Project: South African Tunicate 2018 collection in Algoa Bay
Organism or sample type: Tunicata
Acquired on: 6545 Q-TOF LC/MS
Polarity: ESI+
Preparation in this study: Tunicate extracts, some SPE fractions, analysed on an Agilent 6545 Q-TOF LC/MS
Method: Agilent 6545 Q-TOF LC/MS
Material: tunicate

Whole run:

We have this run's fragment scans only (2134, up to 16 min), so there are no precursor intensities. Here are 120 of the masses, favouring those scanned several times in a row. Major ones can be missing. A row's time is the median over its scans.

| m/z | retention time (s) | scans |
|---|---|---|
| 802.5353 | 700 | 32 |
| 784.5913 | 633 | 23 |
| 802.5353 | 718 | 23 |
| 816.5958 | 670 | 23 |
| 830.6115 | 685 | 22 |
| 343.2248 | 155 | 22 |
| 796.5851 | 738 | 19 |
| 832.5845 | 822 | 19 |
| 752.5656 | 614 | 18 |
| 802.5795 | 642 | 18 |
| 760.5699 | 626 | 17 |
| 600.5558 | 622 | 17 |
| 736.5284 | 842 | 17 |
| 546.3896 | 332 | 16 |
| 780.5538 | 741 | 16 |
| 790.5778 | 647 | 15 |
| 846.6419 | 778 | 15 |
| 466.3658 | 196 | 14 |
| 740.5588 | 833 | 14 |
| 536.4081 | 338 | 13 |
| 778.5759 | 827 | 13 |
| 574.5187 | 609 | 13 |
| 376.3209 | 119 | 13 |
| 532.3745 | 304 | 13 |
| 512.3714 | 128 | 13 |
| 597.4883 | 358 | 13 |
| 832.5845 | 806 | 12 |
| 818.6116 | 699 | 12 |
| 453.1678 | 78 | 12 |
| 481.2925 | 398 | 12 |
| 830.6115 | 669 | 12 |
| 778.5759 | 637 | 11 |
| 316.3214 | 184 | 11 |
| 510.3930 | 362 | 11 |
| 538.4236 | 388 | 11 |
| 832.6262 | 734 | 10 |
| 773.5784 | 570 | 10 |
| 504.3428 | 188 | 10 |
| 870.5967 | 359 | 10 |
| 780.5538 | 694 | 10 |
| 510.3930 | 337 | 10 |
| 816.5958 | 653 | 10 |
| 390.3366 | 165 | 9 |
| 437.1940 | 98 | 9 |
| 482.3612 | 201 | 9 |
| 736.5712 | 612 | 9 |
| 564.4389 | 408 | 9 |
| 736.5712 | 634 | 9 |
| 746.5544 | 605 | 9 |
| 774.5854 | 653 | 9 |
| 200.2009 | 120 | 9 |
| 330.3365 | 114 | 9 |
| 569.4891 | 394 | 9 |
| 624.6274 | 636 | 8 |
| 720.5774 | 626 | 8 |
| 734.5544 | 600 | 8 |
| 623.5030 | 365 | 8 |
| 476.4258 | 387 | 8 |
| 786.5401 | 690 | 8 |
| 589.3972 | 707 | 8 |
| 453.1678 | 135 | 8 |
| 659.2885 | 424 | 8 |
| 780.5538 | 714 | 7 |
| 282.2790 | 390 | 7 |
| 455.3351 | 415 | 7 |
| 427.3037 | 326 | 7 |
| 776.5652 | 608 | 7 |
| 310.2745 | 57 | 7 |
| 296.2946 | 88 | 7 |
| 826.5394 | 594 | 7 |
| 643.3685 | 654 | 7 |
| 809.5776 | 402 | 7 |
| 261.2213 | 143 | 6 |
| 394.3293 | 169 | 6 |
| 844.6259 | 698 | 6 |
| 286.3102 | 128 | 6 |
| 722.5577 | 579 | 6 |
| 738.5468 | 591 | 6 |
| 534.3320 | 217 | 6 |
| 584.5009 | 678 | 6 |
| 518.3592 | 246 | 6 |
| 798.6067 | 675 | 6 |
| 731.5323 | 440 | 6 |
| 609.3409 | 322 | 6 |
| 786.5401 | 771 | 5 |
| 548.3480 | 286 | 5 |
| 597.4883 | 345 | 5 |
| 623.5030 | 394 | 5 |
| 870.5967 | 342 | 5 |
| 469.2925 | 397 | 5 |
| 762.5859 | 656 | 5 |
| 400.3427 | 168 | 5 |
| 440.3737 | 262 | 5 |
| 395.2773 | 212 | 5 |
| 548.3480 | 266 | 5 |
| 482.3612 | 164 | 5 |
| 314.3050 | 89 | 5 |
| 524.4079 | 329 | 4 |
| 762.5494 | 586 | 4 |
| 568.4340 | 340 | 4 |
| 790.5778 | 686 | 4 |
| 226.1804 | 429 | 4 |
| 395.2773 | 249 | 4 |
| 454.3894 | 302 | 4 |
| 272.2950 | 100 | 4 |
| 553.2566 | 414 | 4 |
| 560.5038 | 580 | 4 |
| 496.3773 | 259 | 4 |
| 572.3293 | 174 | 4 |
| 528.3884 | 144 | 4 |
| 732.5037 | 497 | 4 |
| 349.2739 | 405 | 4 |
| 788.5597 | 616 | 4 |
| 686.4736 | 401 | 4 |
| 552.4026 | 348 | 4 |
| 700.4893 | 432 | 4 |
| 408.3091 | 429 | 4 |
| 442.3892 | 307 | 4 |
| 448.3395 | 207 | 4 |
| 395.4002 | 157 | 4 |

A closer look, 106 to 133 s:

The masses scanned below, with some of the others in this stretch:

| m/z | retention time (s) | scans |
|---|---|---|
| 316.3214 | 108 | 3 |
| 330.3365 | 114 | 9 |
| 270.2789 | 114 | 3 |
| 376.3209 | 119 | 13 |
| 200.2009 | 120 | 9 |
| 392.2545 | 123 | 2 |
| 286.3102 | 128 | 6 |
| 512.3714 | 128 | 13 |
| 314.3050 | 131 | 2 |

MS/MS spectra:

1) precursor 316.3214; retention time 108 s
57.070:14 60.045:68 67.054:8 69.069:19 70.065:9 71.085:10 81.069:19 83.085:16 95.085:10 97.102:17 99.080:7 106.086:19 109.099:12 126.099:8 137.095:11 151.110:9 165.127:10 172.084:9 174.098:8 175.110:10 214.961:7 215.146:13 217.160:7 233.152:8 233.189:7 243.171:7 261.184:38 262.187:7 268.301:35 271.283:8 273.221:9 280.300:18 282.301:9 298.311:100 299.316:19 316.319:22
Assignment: Ion formula C19H42NO2+; adduct and structure open.
Peak assignments:
- 57.070 C4H9+
- 60.045 C2H6NO+
- 67.054 C5H7+
- 69.069 C5H9+
- 70.065 C4H8N+
- 71.085 C5H11+
- 81.069 C6H9+
- 83.085 C6H11+
- 95.085 C7H11+
- 97.102 C7H13+
- 99.080 C6H11O+
- 106.086 C4H12NO2+
- 268.301 C18H38N+ loss of CH4O2
- 280.300 C19H38N+ loss of 2 H2O
- 298.311 C19H40NO+ loss of H2O
- 316.319 precursor

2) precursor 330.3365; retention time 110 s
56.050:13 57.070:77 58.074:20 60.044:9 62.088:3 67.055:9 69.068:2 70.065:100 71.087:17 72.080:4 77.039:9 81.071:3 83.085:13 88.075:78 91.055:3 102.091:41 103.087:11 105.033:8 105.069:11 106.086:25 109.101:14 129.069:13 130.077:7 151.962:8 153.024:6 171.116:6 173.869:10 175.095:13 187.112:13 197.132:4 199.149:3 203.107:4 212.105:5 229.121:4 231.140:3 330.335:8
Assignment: Ion formula C20H44NO2+; adduct and structure open.
Peak assignments:
- 57.070 C4H9+
- 67.055 C5H7+
- 83.085 C6H11+
- 109.101 C8H13+
- 330.335 precursor

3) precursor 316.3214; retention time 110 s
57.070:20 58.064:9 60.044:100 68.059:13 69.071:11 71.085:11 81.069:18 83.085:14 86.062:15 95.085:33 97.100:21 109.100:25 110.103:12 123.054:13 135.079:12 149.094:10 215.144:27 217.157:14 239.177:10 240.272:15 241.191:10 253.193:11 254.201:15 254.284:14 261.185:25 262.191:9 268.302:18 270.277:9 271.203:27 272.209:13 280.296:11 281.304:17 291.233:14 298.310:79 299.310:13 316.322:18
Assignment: Ion formula C19H42NO2+; adduct and structure open.
Peak assignments:
- 57.070 C4H9+
- 60.044 C2H6NO+
- 71.085 C5H11+
- 83.085 C6H11+
- 95.085 C7H11+
- 97.100 C7H13+
- 109.100 C8H13+
- 254.284 C17H36N+ loss of C2H6O2
- 298.310 C19H40NO+ loss of H2O
- 316.322 precursor

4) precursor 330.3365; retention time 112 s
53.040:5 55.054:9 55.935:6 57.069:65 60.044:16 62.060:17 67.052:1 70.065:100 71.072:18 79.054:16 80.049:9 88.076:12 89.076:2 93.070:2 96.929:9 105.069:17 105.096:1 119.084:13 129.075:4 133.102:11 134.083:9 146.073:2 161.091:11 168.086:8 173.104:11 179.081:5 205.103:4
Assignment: Ion formula C20H44NO2+; adduct and structure open. Likely class: Fatty Acyls.
Peak assignments:
- 55.054 C4H7+
- 57.069 C4H9+
- 79.054 C6H7+

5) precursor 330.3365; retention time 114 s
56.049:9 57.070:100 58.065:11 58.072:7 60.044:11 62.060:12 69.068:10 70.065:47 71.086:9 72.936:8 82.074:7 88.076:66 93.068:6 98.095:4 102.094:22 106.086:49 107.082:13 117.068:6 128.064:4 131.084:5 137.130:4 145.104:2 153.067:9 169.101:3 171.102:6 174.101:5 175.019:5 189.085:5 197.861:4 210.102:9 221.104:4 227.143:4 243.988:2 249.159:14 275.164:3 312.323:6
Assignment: Ion formula C20H44NO2+; adduct and structure open.
Peak assignments:
- 57.070 C4H9+
- 71.086 C5H11+

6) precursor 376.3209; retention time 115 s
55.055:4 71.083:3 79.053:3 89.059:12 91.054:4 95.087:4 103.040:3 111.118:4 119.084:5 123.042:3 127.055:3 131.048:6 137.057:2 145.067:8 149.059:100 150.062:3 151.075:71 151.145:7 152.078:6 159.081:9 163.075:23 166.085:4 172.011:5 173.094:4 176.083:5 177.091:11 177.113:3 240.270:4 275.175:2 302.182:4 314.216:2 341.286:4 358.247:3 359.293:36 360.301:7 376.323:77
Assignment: Ion formula C24H42NO2+; adduct and structure open. Likely class: Carboxylic acids and derivatives.
Peak assignments:
- 55.055 C4H7+
- 91.054 C7H7+
- 131.048 C9H7O+
- 149.059 C9H9O2+
- 151.075 C9H11O2+
- 163.075 C10H11O2+
- 177.091 C11H13O2+
- 359.293 C24H39O2+ loss of NH3
- 376.323 precursor

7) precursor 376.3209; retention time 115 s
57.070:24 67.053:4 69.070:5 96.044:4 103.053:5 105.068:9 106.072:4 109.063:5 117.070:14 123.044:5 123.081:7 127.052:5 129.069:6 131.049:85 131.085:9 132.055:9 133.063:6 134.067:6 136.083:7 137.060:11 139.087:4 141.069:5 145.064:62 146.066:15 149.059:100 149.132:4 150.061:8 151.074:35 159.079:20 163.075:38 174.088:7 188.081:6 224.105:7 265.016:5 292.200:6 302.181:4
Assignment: Ion formula C24H42NO2+; adduct and structure open.
Peak assignments:
- 57.070 C4H9+
- 69.070 C5H9+
- 96.044 C5H6NO+
- 103.053 C8H7+
- 117.070 C9H9+
- 123.044 C7H7O2+
- 123.081 C8H11O+
- 129.069 C10H9+
- 131.049 C9H7O+
- 131.085 C10H11+
- 137.060 C8H9O2+
- 141.069 C11H9+
- 145.064 C10H9O+
- 149.059 C9H9O2+
- 149.132 C11H17+
- 151.074 C9H11O2+
- 163.075 C10H11O2+

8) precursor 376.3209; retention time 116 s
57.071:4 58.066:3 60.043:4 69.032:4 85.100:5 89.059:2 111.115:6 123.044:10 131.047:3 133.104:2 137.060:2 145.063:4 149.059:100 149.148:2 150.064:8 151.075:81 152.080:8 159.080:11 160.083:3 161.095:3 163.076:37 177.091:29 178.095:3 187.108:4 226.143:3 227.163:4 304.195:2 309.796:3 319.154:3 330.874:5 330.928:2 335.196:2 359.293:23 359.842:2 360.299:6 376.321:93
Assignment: Ion formula C24H42NO2+; adduct and structure open. Likely class: Carboxylic acids and derivatives.
Peak assignments:
- 57.071 C4H9+
- 85.100 C6H13+
- 123.044 C7H7O2+
- 149.059 C9H9O2+
- 151.075 C9H11O2+
- 159.080 C11H11O+
- 163.076 C10H11O2+
- 177.091 C11H13O2+
- 359.293 C24H39O2+ loss of NH3
- 376.321 precursor

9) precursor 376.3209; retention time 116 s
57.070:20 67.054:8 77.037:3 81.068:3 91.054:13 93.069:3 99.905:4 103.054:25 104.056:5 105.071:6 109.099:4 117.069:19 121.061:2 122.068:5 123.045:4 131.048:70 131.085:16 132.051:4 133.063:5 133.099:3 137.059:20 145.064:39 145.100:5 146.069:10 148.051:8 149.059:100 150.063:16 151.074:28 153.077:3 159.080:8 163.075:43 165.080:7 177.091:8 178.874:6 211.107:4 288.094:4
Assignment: Ion formula C24H42NO2+; adduct and structure open.
Peak assignments:
- 57.070 C4H9+
- 67.054 C5H7+
- 91.054 C7H7+
- 103.054 C8H7+
- 105.071 C8H9+
- 117.069 C9H9+
- 131.048 C9H7O+
- 131.085 C10H11+
- 145.064 C10H9O+
- 145.100 C11H13+
- 149.059 C9H9O2+
- 159.080 C11H11O+
- 163.075 C10H11O2+
- 177.091 C11H13O2+

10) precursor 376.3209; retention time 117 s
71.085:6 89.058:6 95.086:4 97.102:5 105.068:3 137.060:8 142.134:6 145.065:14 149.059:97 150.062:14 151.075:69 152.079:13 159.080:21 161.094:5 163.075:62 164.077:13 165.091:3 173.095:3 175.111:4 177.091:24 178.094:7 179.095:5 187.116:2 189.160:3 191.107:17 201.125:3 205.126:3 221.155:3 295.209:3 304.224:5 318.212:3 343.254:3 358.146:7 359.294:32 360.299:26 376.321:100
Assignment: Ion formula C24H42NO2+; adduct and structure open. Likely class: Carboxylic acids and derivatives.
Peak assignments:
- 71.085 C5H11+
- 95.086 C7H11+
- 97.102 C7H13+
- 137.060 C8H9O2+
- 145.065 C10H9O+
- 149.059 C9H9O2+
- 151.075 C9H11O2+
- 159.080 C11H11O+
- 163.075 C10H11O2+
- 177.091 C11H13O2+
- 191.107 C12H15O2+
- 359.294 C24H39O2+ loss of NH3
- 376.321 precursor

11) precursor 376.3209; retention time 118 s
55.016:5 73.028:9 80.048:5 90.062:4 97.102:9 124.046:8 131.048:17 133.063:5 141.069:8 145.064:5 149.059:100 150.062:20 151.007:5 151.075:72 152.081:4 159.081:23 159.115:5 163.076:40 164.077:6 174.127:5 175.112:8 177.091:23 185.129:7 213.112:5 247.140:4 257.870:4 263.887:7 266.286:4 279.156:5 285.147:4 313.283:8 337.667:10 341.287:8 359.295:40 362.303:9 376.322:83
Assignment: Ion formula C24H42NO2+; adduct and structure open. Likely class: Carboxylic acids and derivatives.
Peak assignments:
- 73.028 C3H5O2+
- 131.048 C9H7O+
- 149.059 C9H9O2+
- 151.075 C9H11O2+
- 159.081 C11H11O+
- 163.076 C10H11O2+
- 174.127 C12H16N+
- 175.112 C12H15O+
- 177.091 C11H13O2+
- 359.295 C24H39O2+ loss of NH3
- 376.322 precursor

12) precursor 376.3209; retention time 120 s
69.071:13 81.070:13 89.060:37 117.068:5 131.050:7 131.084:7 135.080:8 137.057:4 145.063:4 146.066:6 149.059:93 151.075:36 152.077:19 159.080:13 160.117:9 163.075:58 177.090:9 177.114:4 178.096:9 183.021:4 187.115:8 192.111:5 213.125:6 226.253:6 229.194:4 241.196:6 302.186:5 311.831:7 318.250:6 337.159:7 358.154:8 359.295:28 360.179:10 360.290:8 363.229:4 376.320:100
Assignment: Ion formula C24H42NO2+; adduct and structure open.
Peak assignments:
- 69.071 C5H9+
- 81.070 C6H9+
- 131.050 C9H7O+
- 135.080 C9H11O+
- 149.059 C9H9O2+
- 151.075 C9H11O2+
- 159.080 C11H11O+
- 163.075 C10H11O2+
- 177.090 C11H13O2+
- 226.253 C15H32N+
- 359.295 C24H39O2+ loss of NH3
- 360.290 C23H38NO2+ loss of CH4
- 376.320 precursor

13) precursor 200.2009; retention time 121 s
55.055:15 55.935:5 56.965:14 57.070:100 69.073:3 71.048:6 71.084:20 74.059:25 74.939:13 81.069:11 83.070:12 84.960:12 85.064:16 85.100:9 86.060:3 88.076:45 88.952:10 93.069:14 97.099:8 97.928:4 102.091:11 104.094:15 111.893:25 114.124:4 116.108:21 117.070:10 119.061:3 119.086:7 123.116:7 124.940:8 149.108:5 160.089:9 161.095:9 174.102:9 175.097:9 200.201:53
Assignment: Ion C12H26NO+, likely [M+H]+ of C12H25NO; structure open.
Peak assignments:
- 55.055 C4H7+
- 57.070 C4H9+
- 71.048 C4H7O+
- 74.059 C3H8NO+
- 88.076 C4H10NO+
- 102.091 C5H12NO+ loss of C7H14
- 116.108 C6H14NO+ loss of C6H12
- 123.116 C9H15+
- 200.201 precursor
Candidates for C12H25NO [M+H]+, with the chance of each:
- 46% Dodecanamide, CCCCCCCCCCCC(N)=O
- 54% other

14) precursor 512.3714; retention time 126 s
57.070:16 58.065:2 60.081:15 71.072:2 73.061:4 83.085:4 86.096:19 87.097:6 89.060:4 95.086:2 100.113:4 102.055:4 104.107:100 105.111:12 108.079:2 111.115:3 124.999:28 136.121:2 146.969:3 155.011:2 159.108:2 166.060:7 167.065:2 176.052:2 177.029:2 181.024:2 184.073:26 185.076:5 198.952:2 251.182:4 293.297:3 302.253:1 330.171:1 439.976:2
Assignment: Ion formula C25H55NO7P+; adduct and structure open. Likely class: Glycerophospholipids.
Peak assignments:
- 57.070 C4H9+
- 60.081 C3H10N+
- 83.085 C6H11+
- 86.096 C5H12N+
- 102.055 C4H8NO2+
- 104.107 C5H14NO+
- 124.999 C2H6O4P+

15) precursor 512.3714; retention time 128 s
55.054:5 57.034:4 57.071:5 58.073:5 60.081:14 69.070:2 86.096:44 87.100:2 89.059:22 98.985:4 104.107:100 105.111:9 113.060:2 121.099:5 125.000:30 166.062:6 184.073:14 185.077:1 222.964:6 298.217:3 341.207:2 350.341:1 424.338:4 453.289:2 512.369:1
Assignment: Ion C25H55NO7P+, likely [M+H]+ of C25H54NO7P; structure open. Likely class: Glycerophospholipids.
Peak assignments:
- 55.054 C4H7+
- 60.081 C3H10N+
- 86.096 C5H12N+
- 98.985 H4O4P+
- 104.107 C5H14NO+
- 125.000 C2H6O4P+
- 512.369 precursor

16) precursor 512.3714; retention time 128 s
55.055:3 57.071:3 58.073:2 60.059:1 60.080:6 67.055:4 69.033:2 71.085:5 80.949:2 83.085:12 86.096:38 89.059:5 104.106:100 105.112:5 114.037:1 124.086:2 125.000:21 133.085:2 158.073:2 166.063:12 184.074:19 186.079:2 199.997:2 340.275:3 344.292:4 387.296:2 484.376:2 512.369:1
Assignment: Ion C25H55NO7P+, likely [M+H]+ of C25H54NO7P; structure open. Likely class: Glycerophospholipids.
Peak assignments:
- 60.080 C3H10N+
- 71.085 C5H11+
- 83.085 C6H11+
- 86.096 C5H12N+
- 104.106 C5H14NO+
- 125.000 C2H6O4P+
- 166.063 C5H13NO3P+
- 512.369 precursor

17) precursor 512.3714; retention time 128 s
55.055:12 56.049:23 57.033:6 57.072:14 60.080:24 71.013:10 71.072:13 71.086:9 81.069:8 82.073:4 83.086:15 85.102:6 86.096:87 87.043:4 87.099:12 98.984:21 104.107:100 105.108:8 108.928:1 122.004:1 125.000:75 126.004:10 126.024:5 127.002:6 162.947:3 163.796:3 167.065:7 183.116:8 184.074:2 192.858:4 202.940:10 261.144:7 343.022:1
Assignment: Ion formula C25H55NO7P+; adduct and structure open. Likely class: Glycerophospholipids.
Peak assignments:
- 55.055 C4H7+
- 56.049 C3H6N+
- 57.033 C3H5O+
- 60.080 C3H10N+
- 71.013 C3H3O2+
- 71.086 C5H11+
- 83.086 C6H11+
- 85.102 C6H13+
- 86.096 C5H12N+
- 87.043 C4H7O2+
- 98.984 H4O4P+
- 104.107 C5H14NO+
- 125.000 C2H6O4P+
- 183.116 C14H15+

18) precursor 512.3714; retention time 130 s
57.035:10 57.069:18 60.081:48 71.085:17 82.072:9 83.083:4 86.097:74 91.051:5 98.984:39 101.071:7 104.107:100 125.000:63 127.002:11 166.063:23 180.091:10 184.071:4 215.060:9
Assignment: Ion formula C25H55NO7P+; adduct and structure open. Likely class: Glycerophospholipids.
Peak assignments:
- 57.069 C4H9+
- 60.081 C3H10N+
- 71.085 C5H11+
- 86.097 C5H12N+
- 98.984 H4O4P+
- 104.107 C5H14NO+
- 125.000 C2H6O4P+
- 166.063 C5H13NO3P+

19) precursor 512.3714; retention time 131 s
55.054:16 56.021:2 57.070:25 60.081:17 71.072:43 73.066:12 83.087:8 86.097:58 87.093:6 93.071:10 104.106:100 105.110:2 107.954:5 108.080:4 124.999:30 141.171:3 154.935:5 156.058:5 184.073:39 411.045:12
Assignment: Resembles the [M]+ spectrum of LPC 16:0 (m/z 496.3398); the precursor differs by +CH4. 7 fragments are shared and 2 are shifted. That gives C25H55NO7P+. Treat the relationship as a lead only.
Peak assignments:
- 57.070 C4H9+
- 60.081 C3H10N+
- 73.066 C4H9O+
- 86.097 C5H12N+
- 104.106 C5H14NO+
- 124.999 C2H6O4P+

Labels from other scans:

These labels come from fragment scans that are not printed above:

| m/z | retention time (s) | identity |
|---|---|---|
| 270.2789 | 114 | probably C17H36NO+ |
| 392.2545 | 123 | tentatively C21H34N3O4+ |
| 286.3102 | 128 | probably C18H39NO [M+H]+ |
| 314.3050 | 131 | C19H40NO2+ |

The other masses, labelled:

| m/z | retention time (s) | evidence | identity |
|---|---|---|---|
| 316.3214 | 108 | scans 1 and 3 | C19H42NO2+ |
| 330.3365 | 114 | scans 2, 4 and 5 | C20H44NO2+ |
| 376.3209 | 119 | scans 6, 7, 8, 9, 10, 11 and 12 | C24H42NO2+ |
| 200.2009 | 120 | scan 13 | probably C12H25NO [M+H]+ |
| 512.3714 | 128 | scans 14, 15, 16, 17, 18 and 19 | probably C25H54NO7P [M+H]+ |